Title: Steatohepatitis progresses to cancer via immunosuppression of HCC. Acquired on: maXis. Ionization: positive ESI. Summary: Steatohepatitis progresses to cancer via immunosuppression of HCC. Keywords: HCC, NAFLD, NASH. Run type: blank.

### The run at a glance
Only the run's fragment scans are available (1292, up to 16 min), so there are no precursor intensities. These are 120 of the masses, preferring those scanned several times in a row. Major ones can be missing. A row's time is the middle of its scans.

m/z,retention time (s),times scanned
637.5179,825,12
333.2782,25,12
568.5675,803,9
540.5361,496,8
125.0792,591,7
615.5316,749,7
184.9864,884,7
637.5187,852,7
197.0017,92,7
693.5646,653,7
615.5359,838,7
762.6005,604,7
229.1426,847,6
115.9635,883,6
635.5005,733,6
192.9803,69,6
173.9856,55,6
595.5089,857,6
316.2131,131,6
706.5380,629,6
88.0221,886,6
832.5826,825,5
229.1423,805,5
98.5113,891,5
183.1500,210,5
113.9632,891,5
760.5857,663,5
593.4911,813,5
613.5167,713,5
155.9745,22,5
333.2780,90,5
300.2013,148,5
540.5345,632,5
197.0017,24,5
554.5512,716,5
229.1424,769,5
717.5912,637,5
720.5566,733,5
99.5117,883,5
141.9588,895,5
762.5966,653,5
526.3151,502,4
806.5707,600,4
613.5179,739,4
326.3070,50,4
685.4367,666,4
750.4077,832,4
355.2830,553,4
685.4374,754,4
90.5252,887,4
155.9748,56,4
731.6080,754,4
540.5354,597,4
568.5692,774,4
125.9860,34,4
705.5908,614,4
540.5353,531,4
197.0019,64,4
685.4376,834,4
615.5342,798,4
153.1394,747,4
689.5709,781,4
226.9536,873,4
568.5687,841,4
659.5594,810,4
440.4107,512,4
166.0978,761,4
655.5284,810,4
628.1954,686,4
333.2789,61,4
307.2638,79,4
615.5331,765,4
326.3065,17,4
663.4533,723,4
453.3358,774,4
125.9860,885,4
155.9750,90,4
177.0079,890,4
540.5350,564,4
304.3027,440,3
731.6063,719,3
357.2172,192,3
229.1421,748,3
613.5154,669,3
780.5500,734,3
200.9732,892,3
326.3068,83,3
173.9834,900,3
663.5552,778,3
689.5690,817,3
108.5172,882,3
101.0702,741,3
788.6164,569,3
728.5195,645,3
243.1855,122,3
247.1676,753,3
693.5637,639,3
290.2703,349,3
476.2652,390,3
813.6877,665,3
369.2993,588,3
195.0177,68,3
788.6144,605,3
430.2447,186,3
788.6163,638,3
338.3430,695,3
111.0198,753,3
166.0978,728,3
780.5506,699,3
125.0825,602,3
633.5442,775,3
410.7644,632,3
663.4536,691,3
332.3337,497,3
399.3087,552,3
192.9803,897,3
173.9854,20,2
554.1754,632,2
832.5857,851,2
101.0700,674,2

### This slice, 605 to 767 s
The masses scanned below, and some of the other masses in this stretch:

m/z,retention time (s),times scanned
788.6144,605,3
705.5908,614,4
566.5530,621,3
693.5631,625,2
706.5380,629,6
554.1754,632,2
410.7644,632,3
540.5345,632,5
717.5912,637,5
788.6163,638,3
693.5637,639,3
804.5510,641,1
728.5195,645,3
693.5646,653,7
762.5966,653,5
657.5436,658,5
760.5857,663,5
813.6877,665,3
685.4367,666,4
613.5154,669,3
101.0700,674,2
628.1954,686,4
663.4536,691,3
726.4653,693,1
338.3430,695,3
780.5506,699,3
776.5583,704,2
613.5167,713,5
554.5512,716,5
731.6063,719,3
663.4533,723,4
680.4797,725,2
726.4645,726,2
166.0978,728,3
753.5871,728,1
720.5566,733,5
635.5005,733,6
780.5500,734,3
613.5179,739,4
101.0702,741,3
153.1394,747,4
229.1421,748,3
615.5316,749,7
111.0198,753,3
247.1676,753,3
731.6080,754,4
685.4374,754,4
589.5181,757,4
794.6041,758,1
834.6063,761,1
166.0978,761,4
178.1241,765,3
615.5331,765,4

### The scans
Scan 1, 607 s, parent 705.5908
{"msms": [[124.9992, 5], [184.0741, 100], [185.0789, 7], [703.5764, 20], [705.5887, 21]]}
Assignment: Fragments are those of a sphingomyelin. Mass fits SM 34:0;O2, C39H81N2O6P, as [M+H]+. Only the total of carbons and double bonds is known.

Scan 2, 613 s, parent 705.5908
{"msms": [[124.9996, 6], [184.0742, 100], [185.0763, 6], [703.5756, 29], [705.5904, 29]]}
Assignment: sphingomyelin; SM 34:0;O2; C39H81N2O6P; [M+H]+. Sum composition; the individual chains are not resolved.

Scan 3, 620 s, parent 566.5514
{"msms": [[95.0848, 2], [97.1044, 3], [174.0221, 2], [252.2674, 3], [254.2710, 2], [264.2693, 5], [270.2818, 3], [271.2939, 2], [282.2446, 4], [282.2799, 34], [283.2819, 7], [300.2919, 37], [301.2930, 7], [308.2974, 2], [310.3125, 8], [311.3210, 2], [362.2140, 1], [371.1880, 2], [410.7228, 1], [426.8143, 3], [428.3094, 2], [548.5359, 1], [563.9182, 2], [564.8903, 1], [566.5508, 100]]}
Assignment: Ion formula C36H72NO3+; adduct and structure open.
Peaks: m/z 566.5508 C36H72NO3+ precursor; m/z 548.5359 C36H70NO2+ (H2O lost); m/z 310.3125 C20H40NO+; m/z 308.2974 C20H38NO+; m/z 300.2919 C18H38NO2+; m/z 282.2799 C18H36NO+; m/z 282.2446 C17H32NO2+; m/z 270.2818 C17H36NO+; m/z 264.2693 C18H34N+; m/z 252.2674 C17H34N+; m/z 95.0848 C7H11+

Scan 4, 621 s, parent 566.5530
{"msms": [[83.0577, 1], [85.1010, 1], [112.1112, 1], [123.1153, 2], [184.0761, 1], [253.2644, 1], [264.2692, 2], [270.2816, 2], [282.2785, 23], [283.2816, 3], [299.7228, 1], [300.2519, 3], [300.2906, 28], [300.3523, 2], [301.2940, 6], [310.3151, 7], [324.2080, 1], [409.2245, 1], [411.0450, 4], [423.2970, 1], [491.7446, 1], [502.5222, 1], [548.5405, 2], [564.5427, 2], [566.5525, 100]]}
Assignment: Ion formula C36H72NO3+; adduct and structure open.
Peaks: m/z 566.5525 C36H72NO3+ precursor; m/z 548.5405 C36H70NO2+ (H2O lost); m/z 300.2906 C18H38NO2+; m/z 300.2519 C17H34NO3+; m/z 282.2785 C18H36NO+; m/z 270.2816 C17H36NO+; m/z 264.2692 C18H34N+; m/z 123.1153 C9H15+; m/z 112.1112 C7H14N+; m/z 85.1010 C6H13+

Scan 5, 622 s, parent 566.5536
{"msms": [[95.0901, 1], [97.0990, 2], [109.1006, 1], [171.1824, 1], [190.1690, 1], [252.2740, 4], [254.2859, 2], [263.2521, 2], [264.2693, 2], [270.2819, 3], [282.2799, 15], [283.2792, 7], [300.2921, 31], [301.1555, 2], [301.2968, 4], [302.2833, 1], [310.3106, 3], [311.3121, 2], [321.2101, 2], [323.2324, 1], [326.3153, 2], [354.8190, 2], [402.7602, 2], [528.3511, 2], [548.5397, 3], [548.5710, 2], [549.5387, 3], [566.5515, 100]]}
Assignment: Ion formula C36H72NO3+; adduct and structure open.
Peaks: m/z 566.5515 C36H72NO3+ precursor; m/z 548.5397 C36H70NO2+ (H2O lost); m/z 310.3106 C20H40NO+; m/z 302.2833 C21H36N+; m/z 300.2921 C18H38NO2+; m/z 282.2799 C18H36NO+; m/z 264.2693 C18H34N+; m/z 254.2859 C17H36N+; m/z 109.1006 C8H13+

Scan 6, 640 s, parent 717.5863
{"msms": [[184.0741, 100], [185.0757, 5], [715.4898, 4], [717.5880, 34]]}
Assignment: sphingomyelin; SM 35:1;O2; C40H81N2O6P; [M+H]+.

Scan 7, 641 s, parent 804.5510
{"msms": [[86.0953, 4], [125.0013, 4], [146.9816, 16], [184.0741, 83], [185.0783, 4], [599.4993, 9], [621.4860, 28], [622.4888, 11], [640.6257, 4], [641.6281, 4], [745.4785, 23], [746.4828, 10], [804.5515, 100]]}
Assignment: Ion formula C44H80NNaO8P+; adduct and structure open. Class: Glycerophospholipids.
Peaks: m/z 804.5515 C44H80NNaO8P+ precursor; m/z 745.4785 C41H71NaO8P+ (C3H9N lost); m/z 146.9816 C2H5NaO4P+; m/z 86.0953 C5H12N+

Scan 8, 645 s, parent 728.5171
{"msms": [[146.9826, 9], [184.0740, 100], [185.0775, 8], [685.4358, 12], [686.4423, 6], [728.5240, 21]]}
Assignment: Tentative composition C38H76NNaO8P+. Class: Glycerophospholipids.

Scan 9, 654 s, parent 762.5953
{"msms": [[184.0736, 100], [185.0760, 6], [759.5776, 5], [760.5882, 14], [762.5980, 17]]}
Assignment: [M+H]+ of PC 34:0, C42H84NO8P.

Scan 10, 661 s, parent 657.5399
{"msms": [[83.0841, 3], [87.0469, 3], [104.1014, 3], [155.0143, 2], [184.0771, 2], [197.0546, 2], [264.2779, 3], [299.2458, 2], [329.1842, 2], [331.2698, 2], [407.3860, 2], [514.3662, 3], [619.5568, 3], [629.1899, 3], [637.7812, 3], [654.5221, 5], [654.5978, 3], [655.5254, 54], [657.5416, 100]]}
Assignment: Candidate ion formulas, none certain: C37H73N2O7+, score 0.08. Low-mass fragments fit 83.0841 C6H11+.

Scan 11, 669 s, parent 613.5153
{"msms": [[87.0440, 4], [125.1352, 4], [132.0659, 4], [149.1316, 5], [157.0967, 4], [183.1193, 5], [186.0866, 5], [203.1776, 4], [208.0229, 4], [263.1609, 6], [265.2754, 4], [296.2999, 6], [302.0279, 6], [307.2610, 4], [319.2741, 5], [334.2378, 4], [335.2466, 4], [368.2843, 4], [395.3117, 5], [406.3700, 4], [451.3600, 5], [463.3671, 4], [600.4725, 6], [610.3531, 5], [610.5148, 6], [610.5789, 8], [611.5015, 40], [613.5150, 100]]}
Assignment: Tentative composition C38H70NaO4+. The call may need more than this one scan.

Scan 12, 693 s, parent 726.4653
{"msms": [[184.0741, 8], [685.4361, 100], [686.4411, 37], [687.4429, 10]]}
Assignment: Candidate ion formulas, none certain: C35H68NO14+, score 0.12.

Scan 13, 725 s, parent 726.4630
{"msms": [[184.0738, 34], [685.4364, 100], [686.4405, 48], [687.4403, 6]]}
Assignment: Candidate ion formulas, none certain: C35H68NO14+, score 0.17.

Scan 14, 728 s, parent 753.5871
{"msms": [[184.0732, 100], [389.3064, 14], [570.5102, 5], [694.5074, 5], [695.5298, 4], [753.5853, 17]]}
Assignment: Tentative composition C41H83N2NaO6P+. This ion alone may not settle the call.
Peaks: m/z 753.5853 C41H83N2NaO6P+ precursor; m/z 695.5298 C39H77NaO6P+ (C2H6N2 lost); m/z 694.5074 C38H74NNaO6P+ (C3H9N lost)

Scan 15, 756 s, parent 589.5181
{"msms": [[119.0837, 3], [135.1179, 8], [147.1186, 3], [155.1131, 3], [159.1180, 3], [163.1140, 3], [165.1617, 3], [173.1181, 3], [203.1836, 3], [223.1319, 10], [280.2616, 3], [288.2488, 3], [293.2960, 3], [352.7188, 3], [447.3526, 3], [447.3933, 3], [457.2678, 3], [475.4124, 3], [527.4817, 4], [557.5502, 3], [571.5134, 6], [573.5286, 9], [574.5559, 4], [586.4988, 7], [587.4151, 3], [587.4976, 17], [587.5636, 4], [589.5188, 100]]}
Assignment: Tentative composition C38H69O4+.

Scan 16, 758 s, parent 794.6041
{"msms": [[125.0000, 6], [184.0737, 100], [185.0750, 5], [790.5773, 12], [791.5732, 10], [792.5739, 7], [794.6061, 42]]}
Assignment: Lipid: PC O-38:5 (C46H84NO7P, [M+H]+).
Peaks: m/z 794.6061 C46H85NO7P+ precursor; m/z 125.0000 C2H6O4P+

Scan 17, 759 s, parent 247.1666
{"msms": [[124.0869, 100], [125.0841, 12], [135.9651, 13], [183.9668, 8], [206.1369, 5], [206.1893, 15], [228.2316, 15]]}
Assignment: Tentative composition C12H19N6+. This scan alone may not settle the call.
Peaks: m/z 124.0869 C6H10N3+

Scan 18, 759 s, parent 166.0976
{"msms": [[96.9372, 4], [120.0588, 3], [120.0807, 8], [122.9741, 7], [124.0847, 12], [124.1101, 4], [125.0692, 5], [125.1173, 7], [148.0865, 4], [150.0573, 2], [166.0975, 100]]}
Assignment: Ion formula C8H12N3O+; adduct and structure open. This scan alone may not settle the call.

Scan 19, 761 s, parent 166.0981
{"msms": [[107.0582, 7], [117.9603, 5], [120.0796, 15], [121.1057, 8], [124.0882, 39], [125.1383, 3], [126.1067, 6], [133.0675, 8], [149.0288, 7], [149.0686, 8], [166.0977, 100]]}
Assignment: Ion formula C8H12N3O+; adduct and structure open. This scan alone may not settle the call.

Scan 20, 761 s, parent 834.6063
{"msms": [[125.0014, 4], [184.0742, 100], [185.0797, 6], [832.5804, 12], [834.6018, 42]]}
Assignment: [M+H]+ of PC 40:6, C48H84NO8P.
Peaks: m/z 834.6018 C48H85NO8P+ precursor; m/z 125.0014 C2H6O4P+

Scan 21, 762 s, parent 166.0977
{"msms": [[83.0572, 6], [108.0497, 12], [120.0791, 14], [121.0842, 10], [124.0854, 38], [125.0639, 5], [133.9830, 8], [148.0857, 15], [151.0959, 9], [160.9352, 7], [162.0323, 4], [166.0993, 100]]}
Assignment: Candidate ion formulas, none certain: C8H12N3O+, score 0.66. If right, neutral C8H11N3O, [M+H]+. Under C8H12N3O+: fragments: 148.0857 C8H10N3+, 124.0854 C6H10N3+.

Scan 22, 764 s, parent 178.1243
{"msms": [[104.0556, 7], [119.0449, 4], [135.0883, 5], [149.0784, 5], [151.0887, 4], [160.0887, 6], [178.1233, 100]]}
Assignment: Tentative composition C11H16NO+. This scan alone may not settle the call.

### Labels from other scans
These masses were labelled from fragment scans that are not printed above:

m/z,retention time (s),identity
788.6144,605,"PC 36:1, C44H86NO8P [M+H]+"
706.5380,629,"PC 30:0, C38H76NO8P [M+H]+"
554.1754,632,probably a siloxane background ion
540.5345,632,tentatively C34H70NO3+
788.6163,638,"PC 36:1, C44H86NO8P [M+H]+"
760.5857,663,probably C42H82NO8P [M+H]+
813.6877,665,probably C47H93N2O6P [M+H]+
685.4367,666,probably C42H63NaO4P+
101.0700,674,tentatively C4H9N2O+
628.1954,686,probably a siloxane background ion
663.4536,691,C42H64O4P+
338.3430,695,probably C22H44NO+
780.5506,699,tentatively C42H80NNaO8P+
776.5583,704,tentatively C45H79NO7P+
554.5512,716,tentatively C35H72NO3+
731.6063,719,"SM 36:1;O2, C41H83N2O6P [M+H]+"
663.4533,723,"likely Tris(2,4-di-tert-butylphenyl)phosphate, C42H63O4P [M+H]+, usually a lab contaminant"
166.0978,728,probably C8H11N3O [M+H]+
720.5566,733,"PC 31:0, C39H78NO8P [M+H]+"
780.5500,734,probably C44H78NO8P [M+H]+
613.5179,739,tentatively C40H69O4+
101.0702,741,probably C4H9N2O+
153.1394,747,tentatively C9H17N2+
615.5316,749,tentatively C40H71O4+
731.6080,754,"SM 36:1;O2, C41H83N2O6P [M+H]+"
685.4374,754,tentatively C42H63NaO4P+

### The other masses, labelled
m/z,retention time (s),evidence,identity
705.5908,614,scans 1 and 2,"SM 34:0;O2, C39H81N2O6P [M+H]+"
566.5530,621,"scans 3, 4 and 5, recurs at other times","C36H72NO3+ (perhaps background, or a peak's tail)"
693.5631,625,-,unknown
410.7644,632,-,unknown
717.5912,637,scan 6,"SM 35:1;O2, C40H81N2O6P [M+H]+"
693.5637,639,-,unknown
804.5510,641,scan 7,C44H80NNaO8P+
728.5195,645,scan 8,tentatively C38H76NNaO8P+
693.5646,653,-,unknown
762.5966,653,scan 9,"PC 34:0, C42H84NO8P [M+H]+"
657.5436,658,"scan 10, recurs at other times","unknown (perhaps background, or a peak's tail)"
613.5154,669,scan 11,tentatively C38H70NaO4+
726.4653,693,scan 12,unknown
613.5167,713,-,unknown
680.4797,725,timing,"probably [M+NH4]+ of the molecule that gives 663.4533 (likely Tris(2,4-di-tert-butylphenyl)phosphate), usually a lab contaminant"
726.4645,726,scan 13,unknown
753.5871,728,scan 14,tentatively C41H83N2NaO6P+
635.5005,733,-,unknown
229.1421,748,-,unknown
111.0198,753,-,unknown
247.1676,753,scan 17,tentatively C12H19N6+
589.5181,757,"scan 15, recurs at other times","tentatively C38H69O4+ (perhaps background, or a peak's tail)"
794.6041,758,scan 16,"PC O-38:5, C46H84NO7P [M+H]+"
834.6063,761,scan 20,"PC 40:6, C48H84NO8P [M+H]+"
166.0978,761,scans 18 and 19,probably C8H12N3O+
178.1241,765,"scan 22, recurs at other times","tentatively C11H16NO+ (perhaps background, or a peak's tail)"
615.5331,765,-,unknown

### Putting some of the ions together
- At 723 s, 2 masses probably come from one molecule, likely Tris(2,4-di-tert-butylphenyl)phosphate (C42H63O4P), usually a lab contaminant: 663.4533 [M+H]+ and 680.4797 [M+NH4]+.